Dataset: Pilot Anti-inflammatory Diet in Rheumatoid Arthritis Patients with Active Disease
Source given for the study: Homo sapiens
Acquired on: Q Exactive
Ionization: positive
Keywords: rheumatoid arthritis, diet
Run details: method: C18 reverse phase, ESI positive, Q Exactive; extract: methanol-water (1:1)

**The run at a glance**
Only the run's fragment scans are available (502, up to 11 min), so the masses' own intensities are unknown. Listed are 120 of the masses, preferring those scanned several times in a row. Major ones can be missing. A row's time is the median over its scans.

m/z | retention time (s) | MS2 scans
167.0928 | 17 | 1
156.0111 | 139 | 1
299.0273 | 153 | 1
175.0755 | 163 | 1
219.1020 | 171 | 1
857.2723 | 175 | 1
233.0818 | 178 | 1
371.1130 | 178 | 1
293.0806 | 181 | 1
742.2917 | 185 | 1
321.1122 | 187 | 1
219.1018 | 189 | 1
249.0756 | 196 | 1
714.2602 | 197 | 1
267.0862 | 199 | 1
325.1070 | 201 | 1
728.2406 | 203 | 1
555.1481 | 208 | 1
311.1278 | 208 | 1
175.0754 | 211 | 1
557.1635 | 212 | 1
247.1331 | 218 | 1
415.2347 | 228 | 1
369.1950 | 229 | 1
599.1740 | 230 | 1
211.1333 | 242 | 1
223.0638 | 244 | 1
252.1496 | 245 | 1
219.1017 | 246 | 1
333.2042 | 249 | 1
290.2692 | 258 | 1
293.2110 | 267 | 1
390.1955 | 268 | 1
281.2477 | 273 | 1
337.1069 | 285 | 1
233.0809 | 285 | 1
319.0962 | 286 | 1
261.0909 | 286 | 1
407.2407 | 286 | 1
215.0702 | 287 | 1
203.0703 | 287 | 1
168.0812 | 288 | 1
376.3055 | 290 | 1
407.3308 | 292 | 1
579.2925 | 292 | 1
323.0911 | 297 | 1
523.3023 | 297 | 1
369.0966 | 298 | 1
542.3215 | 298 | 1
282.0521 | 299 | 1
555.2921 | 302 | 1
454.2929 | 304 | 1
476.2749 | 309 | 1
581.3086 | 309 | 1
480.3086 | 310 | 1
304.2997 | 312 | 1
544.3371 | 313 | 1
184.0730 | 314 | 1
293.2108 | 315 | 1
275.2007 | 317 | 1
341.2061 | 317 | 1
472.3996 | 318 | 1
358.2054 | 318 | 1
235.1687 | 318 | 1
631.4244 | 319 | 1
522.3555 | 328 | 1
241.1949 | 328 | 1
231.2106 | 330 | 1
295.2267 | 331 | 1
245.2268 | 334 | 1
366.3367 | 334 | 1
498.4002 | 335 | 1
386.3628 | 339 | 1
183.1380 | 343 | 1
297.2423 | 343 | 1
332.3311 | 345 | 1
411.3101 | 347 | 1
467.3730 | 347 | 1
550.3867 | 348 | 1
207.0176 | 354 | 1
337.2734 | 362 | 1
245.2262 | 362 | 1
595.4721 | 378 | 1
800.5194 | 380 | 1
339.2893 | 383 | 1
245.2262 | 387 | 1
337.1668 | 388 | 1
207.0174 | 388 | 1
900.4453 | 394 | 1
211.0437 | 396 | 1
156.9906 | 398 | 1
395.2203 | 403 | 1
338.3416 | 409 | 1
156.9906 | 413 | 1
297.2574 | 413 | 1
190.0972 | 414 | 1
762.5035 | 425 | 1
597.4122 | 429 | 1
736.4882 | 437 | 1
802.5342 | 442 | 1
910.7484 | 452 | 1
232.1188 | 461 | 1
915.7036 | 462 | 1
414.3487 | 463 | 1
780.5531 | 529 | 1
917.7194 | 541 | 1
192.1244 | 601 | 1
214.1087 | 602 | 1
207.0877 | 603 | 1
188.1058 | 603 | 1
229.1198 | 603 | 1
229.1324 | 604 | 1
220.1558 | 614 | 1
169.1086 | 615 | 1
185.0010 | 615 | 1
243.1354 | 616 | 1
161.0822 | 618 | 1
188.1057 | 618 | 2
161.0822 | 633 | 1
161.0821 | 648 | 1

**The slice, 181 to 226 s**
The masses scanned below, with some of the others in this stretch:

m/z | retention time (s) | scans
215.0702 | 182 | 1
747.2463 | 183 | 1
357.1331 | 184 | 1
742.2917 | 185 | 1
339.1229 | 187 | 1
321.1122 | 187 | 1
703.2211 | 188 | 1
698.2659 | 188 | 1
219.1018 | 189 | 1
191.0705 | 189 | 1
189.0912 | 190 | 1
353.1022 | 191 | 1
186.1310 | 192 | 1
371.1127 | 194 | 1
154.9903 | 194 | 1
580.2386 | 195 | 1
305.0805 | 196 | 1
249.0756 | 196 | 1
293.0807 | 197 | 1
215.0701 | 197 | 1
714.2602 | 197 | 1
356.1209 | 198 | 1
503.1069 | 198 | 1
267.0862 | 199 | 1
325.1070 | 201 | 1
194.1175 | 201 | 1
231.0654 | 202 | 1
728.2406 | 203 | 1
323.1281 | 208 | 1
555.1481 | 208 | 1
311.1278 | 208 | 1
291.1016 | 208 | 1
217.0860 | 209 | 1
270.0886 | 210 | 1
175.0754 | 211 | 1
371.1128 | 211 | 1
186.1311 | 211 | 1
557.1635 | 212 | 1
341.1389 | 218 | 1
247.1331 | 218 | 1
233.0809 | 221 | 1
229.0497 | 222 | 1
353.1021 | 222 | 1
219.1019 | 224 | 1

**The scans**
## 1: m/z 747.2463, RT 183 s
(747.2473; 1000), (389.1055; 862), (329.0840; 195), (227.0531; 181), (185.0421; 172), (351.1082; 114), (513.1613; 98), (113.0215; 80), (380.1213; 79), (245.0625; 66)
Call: Likely formula C34H44O17 ([M+Na]+, ion C34H44NaO17+). (p = 0.73). Class: Lignan glycosides.
Annotated peaks: 113.0215 C3H6NaO3+; 185.0421 C6H10NaO5+; 227.0531 C8H12NaO6+; 329.0840 C12H18NaO9+; 351.1082 C17H19O8+; 389.1055 C14H22NaO11+; 747.2473 precursor

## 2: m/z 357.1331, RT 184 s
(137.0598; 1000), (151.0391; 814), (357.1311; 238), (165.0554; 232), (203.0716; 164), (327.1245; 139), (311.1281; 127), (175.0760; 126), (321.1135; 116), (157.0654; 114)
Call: The ion is C20H21O6+. (p = 1.00).
Chance of each structure: Pluviatilol, COc1cc(C2OCC3C(c4ccc5c(c4)OCO5)OCC23)ccc1O as [M+H]+, p=27%; 6-hydroxypinoresinol, COc1cc(C2OCC3C2COC3(O)c2ccc(O)c(OC)c2)ccc1O as [M+H-H2O]+, p=23%; 4alpha-hydroxypinoresinol, COc1cc(C2OC(O)C3C(c4ccc(O)c(OC)c4)OCC23)ccc1O as [M+H-H2O]+, p=9%; COc1cc(C2OCC3C2=COC3c2ccc(O)c(OC)c2)ccc1O as [M+H]+ (in silico), p=4%; not listed, p=37%
Annotated peaks: 137.0598 C8H9O2+; 151.0391 C8H7O3+; 157.0654 C11H9O+; 165.0554 C9H9O3+; 175.0760 C11H11O2+; 203.0716 C12H11O3+; 311.1281 C19H19O4+; 321.1135 C20H17O4+; 327.1245 C19H19O5+; 357.1311 precursor

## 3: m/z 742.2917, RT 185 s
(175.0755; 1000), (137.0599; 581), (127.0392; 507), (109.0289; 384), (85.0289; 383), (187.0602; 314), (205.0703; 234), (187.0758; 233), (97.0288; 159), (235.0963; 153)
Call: Elutes with scan 1, and the two masses fit one molecule, C34H44O17, as [M+Na]+ there and [M+NH4]+ here. The ion is then C34H48NO17+.
Chance of each structure for C34H44O17 [M+NH4]+: COc1cc(C2OCC3C(c4ccc(OC5OC(COC(C)=O)C(O)C(O)C5O)c(OC)c4)OCC23)ccc1OC1OC(CO)C(O)C(O)C1O (in silico), p=10%; not listed, p=90%
Annotated peaks: 85.0289 C4H5O2+; 97.0288 C5H5O2+; 109.0289 C6H5O2+; 127.0392 C6H7O3+; 137.0599 C8H9O2+; 175.0755 C11H11O2+; 187.0602 C8H11O5+; 187.0758 C12H11O2+; 205.0703 C8H13O6+; 235.0963 C13H15O4+

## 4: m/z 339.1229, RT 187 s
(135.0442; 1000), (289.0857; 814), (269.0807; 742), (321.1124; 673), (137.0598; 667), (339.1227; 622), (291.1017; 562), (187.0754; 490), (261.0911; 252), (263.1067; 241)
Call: Level 3: related to the [M+H-H2O]+ ion of Sesamin, c1cc2c(cc1C1OCC3C(c4ccc5c(c4)OCO5)OCC13)OCO2, with +H2 (+2.0157 Da). Ion formula C20H19O5+. Suggests two more hydrogens (a reduced form). The link is tentative.
Annotated peaks: 135.0442 C8H7O2+; 137.0598 C8H9O2+; 187.0754 C12H11O2+; 261.0911 C18H13O2+; 263.1067 C18H15O2+; 269.0807 C16H13O4+; 289.0857 C19H13O3+; 291.1017 C19H15O3+; 321.1124 C20H17O4+; 339.1227 precursor

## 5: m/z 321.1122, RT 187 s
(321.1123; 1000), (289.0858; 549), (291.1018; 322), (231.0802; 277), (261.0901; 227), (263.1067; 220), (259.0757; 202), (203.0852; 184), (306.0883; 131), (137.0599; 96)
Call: The ion is C20H17O4+. (p = 1.00).
Annotated peaks: 137.0599 C8H9O2+; 203.0852 C16H11+; 231.0802 C17H11O+; 259.0757 C18H11O2+; 263.1067 C18H15O2+; 289.0858 C19H13O3+; 291.1018 C19H15O3+; 306.0883 C19H14O4+•; 321.1123 precursor

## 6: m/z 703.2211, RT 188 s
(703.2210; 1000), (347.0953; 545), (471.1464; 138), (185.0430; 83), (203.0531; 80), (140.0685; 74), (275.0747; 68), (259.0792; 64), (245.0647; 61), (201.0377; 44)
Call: The ion is C32H40NaO16+. (p = 0.96).
Annotated peaks: 185.0430 C6H10NaO5+; 201.0377 C6H10NaO6+; 203.0531 C6H12NaO6+; 245.0647 C8H14NaO7+; 259.0792 C9H16NaO7+; 275.0747 C9H16NaO8+; 347.0953 C12H20NaO10+; 703.2210 precursor

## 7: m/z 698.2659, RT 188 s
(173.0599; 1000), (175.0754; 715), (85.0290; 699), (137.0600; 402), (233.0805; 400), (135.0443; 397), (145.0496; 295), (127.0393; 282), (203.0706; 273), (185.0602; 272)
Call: Likely formula C32H40O16 ([M+NH4]+, ion C32H44NO16+). (p = 0.99). Class: Lignan glycosides.
Chance of each structure for C32H40O16 [M+NH4]+: COc1cc(C2OCC3C(c4ccc5c(c4)OCO5)OCC23)ccc1OC1OC(COC2OC(CO)C(O)C(O)C2O)C(O)C(O)C1O (in silico), p=7%; COc1cc(C2OCC3C(c4ccc5c(c4)OCO5)OCC23)ccc1OC1OC(CO)C(O)C(O)C1OC1OC(CO)C(O)C(O)C1O (in silico), p=5%; not listed, p=88%
Annotated peaks: 85.0290 C4H5O2+; 127.0393 C6H7O3+; 135.0443 C8H7O2+; 137.0600 C8H9O2+; 145.0496 C6H9O4+; 173.0599 C11H9O2+; 175.0754 C11H11O2+; 185.0602 C12H9O2+; 203.0706 C12H11O3+; 233.0805 C13H13O4+

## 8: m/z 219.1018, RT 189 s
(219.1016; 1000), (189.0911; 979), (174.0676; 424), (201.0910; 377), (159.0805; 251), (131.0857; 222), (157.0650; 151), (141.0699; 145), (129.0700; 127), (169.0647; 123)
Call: The ion is C13H15O3+. (p = 1.00).
Annotated peaks: 129.0700 C10H9+; 131.0857 C10H11+; 141.0699 C11H9+; 157.0650 C11H9O+; 159.0805 C11H11O+; 169.0647 C12H9O+; 174.0676 C11H10O2+•; 189.0911 C12H13O2+; 201.0910 C13H13O2+; 219.1016 precursor

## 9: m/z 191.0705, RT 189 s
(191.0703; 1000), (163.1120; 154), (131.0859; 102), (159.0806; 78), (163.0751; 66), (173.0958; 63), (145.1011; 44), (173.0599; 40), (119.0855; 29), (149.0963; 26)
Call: Tentative composition C11H11O3+. May be an in-source fragment.

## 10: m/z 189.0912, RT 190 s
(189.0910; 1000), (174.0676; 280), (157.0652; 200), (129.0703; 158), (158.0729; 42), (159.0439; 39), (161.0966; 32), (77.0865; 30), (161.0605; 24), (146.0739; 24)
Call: The ion is C12H13O2+. (p = 1.00).
Annotated peaks: 129.0703 C10H9+; 157.0652 C11H9O+; 158.0729 C11H10O+•; 159.0439 C10H7O2+; 161.0605 C10H9O2+; 161.0966 C11H13O+; 174.0676 C11H10O2+•; 189.0910 precursor

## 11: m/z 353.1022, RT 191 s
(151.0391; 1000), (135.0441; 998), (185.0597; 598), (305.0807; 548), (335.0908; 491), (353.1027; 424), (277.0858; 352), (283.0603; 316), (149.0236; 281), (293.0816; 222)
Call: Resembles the [M+H-H2O]+ spectrum of Sesamin (c1cc2c(cc1C1OCC3C(c4ccc5c(c4)OCO5)OCC13)OCO2, m/z 337.1071); the precursor differs by +O. That gives C20H17O6+. Likely change: an extra oxygen (hydroxylated or oxidized form). The scaffold is a hypothesis.
Annotated peaks: 135.0441 C8H7O2+; 149.0236 C8H5O3+; 151.0391 C8H7O3+; 185.0597 C12H9O2+; 277.0858 C18H13O3+; 283.0603 C16H11O5+; 293.0816 C18H13O4+; 305.0807 C19H13O4+; 353.1027 precursor

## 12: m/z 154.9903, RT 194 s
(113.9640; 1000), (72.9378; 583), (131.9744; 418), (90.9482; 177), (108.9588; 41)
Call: Reads as inorganic or metal-containing ion. (p = 0.80)

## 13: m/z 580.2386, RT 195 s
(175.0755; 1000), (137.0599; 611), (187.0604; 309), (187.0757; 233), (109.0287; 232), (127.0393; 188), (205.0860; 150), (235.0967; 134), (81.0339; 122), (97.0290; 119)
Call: Likely formula C28H34O12 ([M+NH4]+, ion C28H38NO12+). (p = 1.00). Class: Lignan glycosides.
Chance of each structure for C28H34O12 [M+NH4]+: COc1cc(C2OCC3C(c4ccc(OC5OC(COC(C)=O)C(O)C(O)C5O)c(OC)c4)OCC23)ccc1O (in silico), p=20%; not listed, p=80%
Annotated peaks: 81.0339 C5H5O+; 97.0290 C5H5O2+; 109.0287 C6H5O2+; 127.0393 C6H7O3+; 137.0599 C8H9O2+; 175.0755 C11H11O2+; 187.0604 C8H11O5+; 187.0757 C12H11O2+; 205.0860 C12H13O3+; 235.0967 C13H15O4+

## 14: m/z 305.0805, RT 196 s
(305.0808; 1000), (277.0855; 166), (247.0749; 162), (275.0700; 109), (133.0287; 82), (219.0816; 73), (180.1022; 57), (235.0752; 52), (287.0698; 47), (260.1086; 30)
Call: The ion is C19H13O4+. (p = 0.97).
Annotated peaks: 133.0287 C8H5O2+; 219.0816 C16H11O+; 235.0752 C16H11O2+; 275.0700 C18H11O3+; 277.0855 C18H13O3+; 305.0808 precursor

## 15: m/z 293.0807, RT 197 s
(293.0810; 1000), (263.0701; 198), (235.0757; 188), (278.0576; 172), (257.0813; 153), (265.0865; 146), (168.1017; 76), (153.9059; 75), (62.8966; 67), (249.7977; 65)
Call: The ion is C18H13O4+. (p = 0.98).
Annotated peaks: 235.0757 C16H11O2+; 263.0701 C17H11O3+; 265.0865 C17H13O3+; 278.0576 C17H10O4+•; 293.0810 precursor

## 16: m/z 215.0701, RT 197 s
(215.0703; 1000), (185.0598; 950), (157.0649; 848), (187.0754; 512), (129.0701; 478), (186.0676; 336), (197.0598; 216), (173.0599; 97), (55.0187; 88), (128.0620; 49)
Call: The ion is C13H11O3+. (p = 1.00).
Annotated peaks: 55.0187 C3H3O+; 129.0701 C10H9+; 157.0649 C11H9O+; 173.0599 C11H9O2+; 185.0598 C12H9O2+; 186.0676 C12H10O2+•; 187.0754 C12H11O2+; 197.0598 C13H9O2+; 215.0703 precursor

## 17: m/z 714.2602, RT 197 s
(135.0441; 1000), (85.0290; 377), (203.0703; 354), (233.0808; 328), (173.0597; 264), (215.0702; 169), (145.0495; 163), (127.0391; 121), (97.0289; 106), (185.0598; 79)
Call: Likely formula C32H40O17 ([M+NH4]+, ion C32H44NO17+). (p = 0.99).
Chance of each structure for C32H40O17 [M+NH4]+: Sesamolinol 4'-O-b-glucosyl (1->6)-O-b-glucoside, COc1cc(OC2OCC3C(c4ccc5c(c4)OCO5)OCC23)ccc1OC1OC(COC2OC(CO)C(O)C(O)C2O)C(O)C(O)C1O, p=18%; not listed, p=82%
Annotated peaks: 85.0290 C4H5O2+; 97.0289 C5H5O2+; 127.0391 C6H7O3+; 135.0441 C8H7O2+; 145.0495 C6H9O4+; 173.0597 C11H9O2+; 185.0598 C12H9O2+; 203.0703 C12H11O3+; 215.0702 C13H11O3+; 233.0808 C13H13O4+

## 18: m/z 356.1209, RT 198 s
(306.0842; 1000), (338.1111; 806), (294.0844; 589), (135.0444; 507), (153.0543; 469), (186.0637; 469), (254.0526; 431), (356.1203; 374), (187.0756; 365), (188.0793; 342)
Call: Neutral losses: H2O to 338.1111. Formula: undetermined. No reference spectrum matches.

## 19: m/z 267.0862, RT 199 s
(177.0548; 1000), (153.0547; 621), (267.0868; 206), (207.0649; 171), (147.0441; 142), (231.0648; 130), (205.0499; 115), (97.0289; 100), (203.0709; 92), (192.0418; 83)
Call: The ion is C13H15O6+. (p = 0.95).
Annotated peaks: 97.0289 C5H5O2+; 147.0441 C9H7O2+; 153.0547 C8H9O3+; 177.0548 C10H9O3+; 203.0709 C12H11O3+; 205.0499 C11H9O4+; 207.0649 C11H11O4+; 231.0648 C13H11O4+; 267.0868 precursor

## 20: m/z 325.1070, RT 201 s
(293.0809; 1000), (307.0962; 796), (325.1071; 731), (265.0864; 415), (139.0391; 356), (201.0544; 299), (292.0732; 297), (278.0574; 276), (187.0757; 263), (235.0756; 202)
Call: The ion is C19H17O5+. (p = 1.00).
Annotated peaks: 139.0391 C7H7O3+; 187.0757 C12H11O2+; 201.0544 C12H9O3+; 235.0756 C16H11O2+; 265.0864 C17H13O3+; 278.0574 C17H10O4+•; 292.0732 C18H12O4+•; 293.0809 C18H13O4+; 307.0962 C19H15O4+; 325.1071 precursor

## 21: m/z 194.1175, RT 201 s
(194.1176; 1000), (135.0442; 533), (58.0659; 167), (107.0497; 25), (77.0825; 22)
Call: Tentatively (4-carboxyphenyl)methyl-trimethylazanium, C[N+](C)(C)Cc1ccc(C(=O)O)cc1 (C11H16NO2, [M]+). (p = 0.58).
Chance of each structure for C11H16NO2 [M]+: (4-carboxyphenyl)methyl-trimethylazanium, C[N+](C)(C)Cc1ccc(C(=O)O)cc1, p=58%; (3-carboxyphenyl)methyl-trimethylazanium, C[N+](C)(C)Cc1cccc(C(=O)O)c1, p=6%; not listed, p=36%
Annotated peaks: 58.0659 C3H8N+; 107.0497 C7H7O+; 135.0442 C8H7O2+; 194.1176 precursor

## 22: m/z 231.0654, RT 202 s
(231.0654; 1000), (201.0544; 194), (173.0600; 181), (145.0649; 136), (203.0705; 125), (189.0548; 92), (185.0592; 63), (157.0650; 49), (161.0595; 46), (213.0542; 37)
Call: The ion is C13H11O4+. (p = 0.99).
Annotated peaks: 145.0649 C10H9O+; 157.0650 C11H9O+; 161.0595 C10H9O2+; 173.0600 C11H9O2+; 185.0592 C12H9O2+; 189.0548 C11H9O3+; 201.0544 C12H9O3+; 203.0705 C12H11O3+; 213.0542 C13H9O3+; 231.0654 precursor

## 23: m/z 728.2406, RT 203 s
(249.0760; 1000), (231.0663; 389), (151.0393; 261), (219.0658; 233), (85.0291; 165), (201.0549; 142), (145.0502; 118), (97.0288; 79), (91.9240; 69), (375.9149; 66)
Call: Likely formula C32H38O18 ([M+NH4]+, ion C32H42NO18+). (p = 0.76).
Annotated peaks: 85.0291 C4H5O2+; 97.0288 C5H5O2+; 145.0502 C6H9O4+; 151.0393 C8H7O3+; 201.0549 C12H9O3+; 219.0658 C12H11O4+; 231.0663 C13H11O4+; 249.0760 C13H13O5+

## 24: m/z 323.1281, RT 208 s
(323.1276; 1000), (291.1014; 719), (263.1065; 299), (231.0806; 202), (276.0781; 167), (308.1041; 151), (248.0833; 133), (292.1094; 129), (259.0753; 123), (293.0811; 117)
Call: The ion is C20H19O4+. (p = 1.00).
Annotated peaks: 231.0806 C17H11O+; 248.0833 C17H12O2+•; 259.0753 C18H11O2+; 263.1065 C18H15O2+; 276.0781 C18H12O3+•; 291.1014 C19H15O3+; 292.1094 C19H16O3+•; 293.0811 C18H13O4+; 308.1041 C19H16O4+•; 323.1276 precursor

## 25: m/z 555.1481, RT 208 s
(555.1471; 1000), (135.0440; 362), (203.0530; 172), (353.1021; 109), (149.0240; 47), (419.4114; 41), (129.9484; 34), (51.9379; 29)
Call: Tentative composition C26H28NaO12+. (p = 0.75).
Annotated peaks: 135.0440 C8H7O2+; 149.0240 C8H5O3+; 203.0530 C6H12NaO6+; 353.1021 C20H17O6+; 555.1471 precursor

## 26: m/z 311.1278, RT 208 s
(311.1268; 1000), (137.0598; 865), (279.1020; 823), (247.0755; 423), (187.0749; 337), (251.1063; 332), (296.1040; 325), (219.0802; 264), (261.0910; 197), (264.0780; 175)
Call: The ion is C19H19O4+. (p = 0.99).
Annotated peaks: 137.0598 C8H9O2+; 187.0749 C12H11O2+; 219.0802 C16H11O+; 247.0755 C17H11O2+; 251.1063 C17H15O2+; 261.0910 C18H13O2+; 264.0780 C17H12O3+•; 279.1020 C18H15O3+; 296.1040 C18H16O4+•; 311.1268 precursor

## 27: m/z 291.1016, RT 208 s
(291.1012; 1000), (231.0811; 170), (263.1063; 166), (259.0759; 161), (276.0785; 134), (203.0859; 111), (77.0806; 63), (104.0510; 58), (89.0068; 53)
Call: Tentative composition C19H15O3+. (p = 0.76).
Annotated peaks: 203.0859 C16H11+; 231.0811 C17H11O+; 259.0759 C18H11O2+; 263.1063 C18H15O2+; 276.0785 C18H12O3+•; 291.1012 precursor

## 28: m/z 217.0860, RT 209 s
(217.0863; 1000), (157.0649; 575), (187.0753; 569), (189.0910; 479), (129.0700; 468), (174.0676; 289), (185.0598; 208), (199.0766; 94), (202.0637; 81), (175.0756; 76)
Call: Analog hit: 3-Phenoxyphenol | Oc1cccc(Oc2ccccc2)c1 | [M+H]+ | delta +30.0106 | +CH2O. Formula C13H12O3, [M+H]+. Treat the relationship as a lead only.
Annotated peaks: 129.0700 C10H9+; 157.0649 C11H9O+; 174.0676 C11H10O2+•; 175.0756 C11H11O2+; 185.0598 C12H9O2+; 187.0753 C12H11O2+; 189.0910 C12H13O2+; 202.0637 C12H10O3+•; 217.0863 precursor

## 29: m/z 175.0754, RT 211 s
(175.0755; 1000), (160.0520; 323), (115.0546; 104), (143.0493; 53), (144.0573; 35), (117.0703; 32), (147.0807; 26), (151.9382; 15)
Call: The ion is C11H11O2+. (p = 1.00).
Chance of each structure: Dehydrozingerone, COc1cc(C=CC(C)=O)ccc1O as [M+H-H2O]+, p=27%; 8-Methoxynaphthalene-1-ol, COc1cccc2cccc(O)c12 as [M+H]+, p=6%; not listed, p=67%
Annotated peaks: 115.0546 C9H7+; 117.0703 C9H9+; 143.0493 C10H7O+; 144.0573 C10H8O+•; 147.0807 C10H11O+; 160.0520 C10H8O2+•; 175.0755 precursor

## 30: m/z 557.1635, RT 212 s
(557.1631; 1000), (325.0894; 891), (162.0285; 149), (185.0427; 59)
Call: Likely formula C26H30O12 ([M+Na]+, ion C26H30NaO12+). (p = 0.98).
Chance of each structure for C26H30O12 [M+Na]+: COc1cc(OC2OCC3C(c4ccc5c(c4)OCO5)OCC23)ccc1OC1OC(CO)C(O)C(O)C1O, p=14%; not listed, p=86%
Annotated peaks: 162.0285 C7H7NaO3+•; 185.0427 C6H10NaO5+; 325.0894 C13H18NaO8+; 557.1631 precursor

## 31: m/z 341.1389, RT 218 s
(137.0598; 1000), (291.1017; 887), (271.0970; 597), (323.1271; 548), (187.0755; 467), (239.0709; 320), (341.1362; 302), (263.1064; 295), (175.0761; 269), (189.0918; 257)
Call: The ion is C20H21O5+. (p = 1.00).
Annotated peaks: 137.0598 C8H9O2+; 175.0761 C11H11O2+; 187.0755 C12H11O2+; 189.0918 C12H13O2+; 239.0709 C15H11O3+; 263.1064 C18H15O2+; 271.0970 C16H15O4+; 291.1017 C19H15O3+; 341.1362 precursor

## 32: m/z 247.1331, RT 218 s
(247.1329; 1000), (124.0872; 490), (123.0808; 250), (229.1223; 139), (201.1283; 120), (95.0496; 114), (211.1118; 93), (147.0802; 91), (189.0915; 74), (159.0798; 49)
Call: The ion is C15H19O3+. (p = 0.96).
Chance of each structure: Curcolonol, Cc1coc2c1C(=O)C1C(C)(O)CCC(O)C1(C)C2 as [M+H-H2O]+, p=10%; Arglabin, C=C1C(=O)OC2C1CCC1(C)OC13CC=C(C)C23 as [M+H]+, p=4%; not listed, p=86%
Annotated peaks: 95.0496 C6H7O+; 123.0808 C8H11O+; 147.0802 C10H11O+; 189.0915 C12H13O2+; 201.1283 C14H17O+; 211.1118 C15H15O+; 229.1223 C15H17O2+; 247.1329 precursor

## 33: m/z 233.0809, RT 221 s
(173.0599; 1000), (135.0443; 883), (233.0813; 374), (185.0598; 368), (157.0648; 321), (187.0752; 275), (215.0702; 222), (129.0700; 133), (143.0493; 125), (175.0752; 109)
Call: The ion is C13H13O4+. (p = 1.00). Class: Benzodioxoles.
Chance of each structure for C13H12O4 [M+H]+: 5-(1,3-benzodioxol-5-yl)-3-methylpenta-2,4-dienoic acid, CC(C=Cc1ccc2c(c1)OCO2)=CC(=O)O, p=15%; O=C1CCC(C=Cc2ccc3c(c2)OCO3)O1 (in silico), p=7%; O=C1CC2Cc3cc4c(cc3CC2O1)OCO4, p=5%; not listed, p=73%
Annotated peaks: 129.0700 C10H9+; 135.0443 C8H7O2+; 143.0493 C10H7O+; 157.0648 C11H9O+; 173.0599 C11H9O2+; 175.0752 C11H11O2+; 185.0598 C12H9O2+; 187.0752 C12H11O2+; 215.0702 C13H11O3+; 233.0813 precursor

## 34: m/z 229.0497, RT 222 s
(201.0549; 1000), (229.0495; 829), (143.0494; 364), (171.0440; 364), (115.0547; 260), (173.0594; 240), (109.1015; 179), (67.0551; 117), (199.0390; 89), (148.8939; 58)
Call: The ion is C13H9O4+. (p = 0.98).
Annotated peaks: 115.0547 C9H7+; 143.0494 C10H7O+; 171.0440 C11H7O2+; 173.0594 C11H9O2+; 199.0390 C12H7O3+; 201.0549 C12H9O3+; 229.0495 precursor

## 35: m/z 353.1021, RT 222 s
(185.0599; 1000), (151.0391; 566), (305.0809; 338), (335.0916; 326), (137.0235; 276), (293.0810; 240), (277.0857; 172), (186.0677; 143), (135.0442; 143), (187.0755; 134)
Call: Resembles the [M+H-H2O]+ spectrum of Sesamin (c1cc2c(cc1C1OCC3C(c4ccc5c(c4)OCO5)OCC13)OCO2, m/z 337.1071); the precursor differs by +O. That gives C20H17O6+. Suggests an extra oxygen (hydroxylated or oxidized form). Treat the relationship as a lead only.
Annotated peaks: 135.0442 C8H7O2+; 151.0391 C8H7O3+; 185.0599 C12H9O2+; 187.0755 C12H11O2+; 277.0857 C18H13O3+; 293.0810 C18H13O4+; 305.0809 C19H13O4+; 335.0916 C20H15O5+

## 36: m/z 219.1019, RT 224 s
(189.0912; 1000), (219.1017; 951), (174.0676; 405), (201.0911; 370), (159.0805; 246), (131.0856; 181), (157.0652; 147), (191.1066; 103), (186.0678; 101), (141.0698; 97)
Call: The ion is C13H15O3+. (p = 1.00).
Annotated peaks: 131.0856 C10H11+; 141.0698 C11H9+; 157.0652 C11H9O+; 159.0805 C11H11O+; 174.0676 C11H10O2+•; 186.0678 C12H10O2+•; 189.0912 C12H13O2+; 191.1066 C12H15O2+; 201.0911 C13H13O2+; 219.1017 precursor

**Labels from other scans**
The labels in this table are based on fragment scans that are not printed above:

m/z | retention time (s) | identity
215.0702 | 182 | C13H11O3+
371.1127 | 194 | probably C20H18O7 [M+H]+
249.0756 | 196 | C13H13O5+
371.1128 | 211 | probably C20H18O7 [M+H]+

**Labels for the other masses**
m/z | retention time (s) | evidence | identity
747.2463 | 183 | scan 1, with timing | probably [M+Na]+ of the molecule that gives 742.2917 (C34H44O17)
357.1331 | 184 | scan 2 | C20H21O6+
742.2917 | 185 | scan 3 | probably C34H44O17 [M+NH4]+
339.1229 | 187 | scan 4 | C20H19O5+
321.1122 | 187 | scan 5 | C20H17O4+
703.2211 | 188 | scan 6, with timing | probably [M+Na]+ of the molecule that gives 698.2659 (C32H40O16)
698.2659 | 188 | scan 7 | probably C32H40O16 [M+NH4]+
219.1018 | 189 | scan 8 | C13H15O3+
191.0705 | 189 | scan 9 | tentatively C11H11O3+
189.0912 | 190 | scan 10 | C12H13O2+
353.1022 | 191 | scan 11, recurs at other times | C20H17O6+ (perhaps background, or a peak's tail)
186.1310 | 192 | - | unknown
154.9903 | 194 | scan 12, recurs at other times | probably an inorganic or metal-containing ion (perhaps background, or a peak's tail)
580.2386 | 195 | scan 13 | probably C28H34O12 [M+NH4]+
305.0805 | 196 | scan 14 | C19H13O4+
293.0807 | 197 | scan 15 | C18H13O4+
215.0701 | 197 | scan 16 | C13H11O3+
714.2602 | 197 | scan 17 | probably C32H40O17 [M+NH4]+
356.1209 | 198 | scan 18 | unknown
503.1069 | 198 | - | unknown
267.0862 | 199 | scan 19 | C13H15O6+
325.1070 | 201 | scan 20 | C19H17O5+
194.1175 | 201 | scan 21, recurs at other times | tentatively (4-carboxyphenyl)methyl-trimethylazanium, C11H16NO2 [M]+, usually a lab contaminant (perhaps background, or a peak's tail)
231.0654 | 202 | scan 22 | C13H11O4+
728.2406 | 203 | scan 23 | probably C32H38O18 [M+NH4]+
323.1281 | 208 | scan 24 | C20H19O4+
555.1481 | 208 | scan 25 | tentatively C26H28NaO12+
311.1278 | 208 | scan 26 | C19H19O4+
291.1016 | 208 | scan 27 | tentatively C19H15O3+
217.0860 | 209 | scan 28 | probably C13H12O3 [M+H]+
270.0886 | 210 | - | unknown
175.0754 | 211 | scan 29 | C11H11O2+
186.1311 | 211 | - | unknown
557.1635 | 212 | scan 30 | probably C26H30O12 [M+Na]+
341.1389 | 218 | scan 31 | C20H21O5+
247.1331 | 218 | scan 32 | C15H19O3+
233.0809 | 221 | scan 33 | C13H13O4+
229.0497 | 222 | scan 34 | C13H9O4+
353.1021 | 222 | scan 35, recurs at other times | C20H17O6+ (perhaps background, or a peak's tail)
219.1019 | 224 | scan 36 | C13H15O3+

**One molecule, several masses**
- At 185 s, 2 masses probably come from one molecule, C34H44O17: 742.2917 [M+NH4]+ and 747.2463 [M+Na]+.
- At 188 s, 2 masses probably come from one molecule, C32H40O16: 698.2659 [M+NH4]+ and 703.2211 [M+Na]+.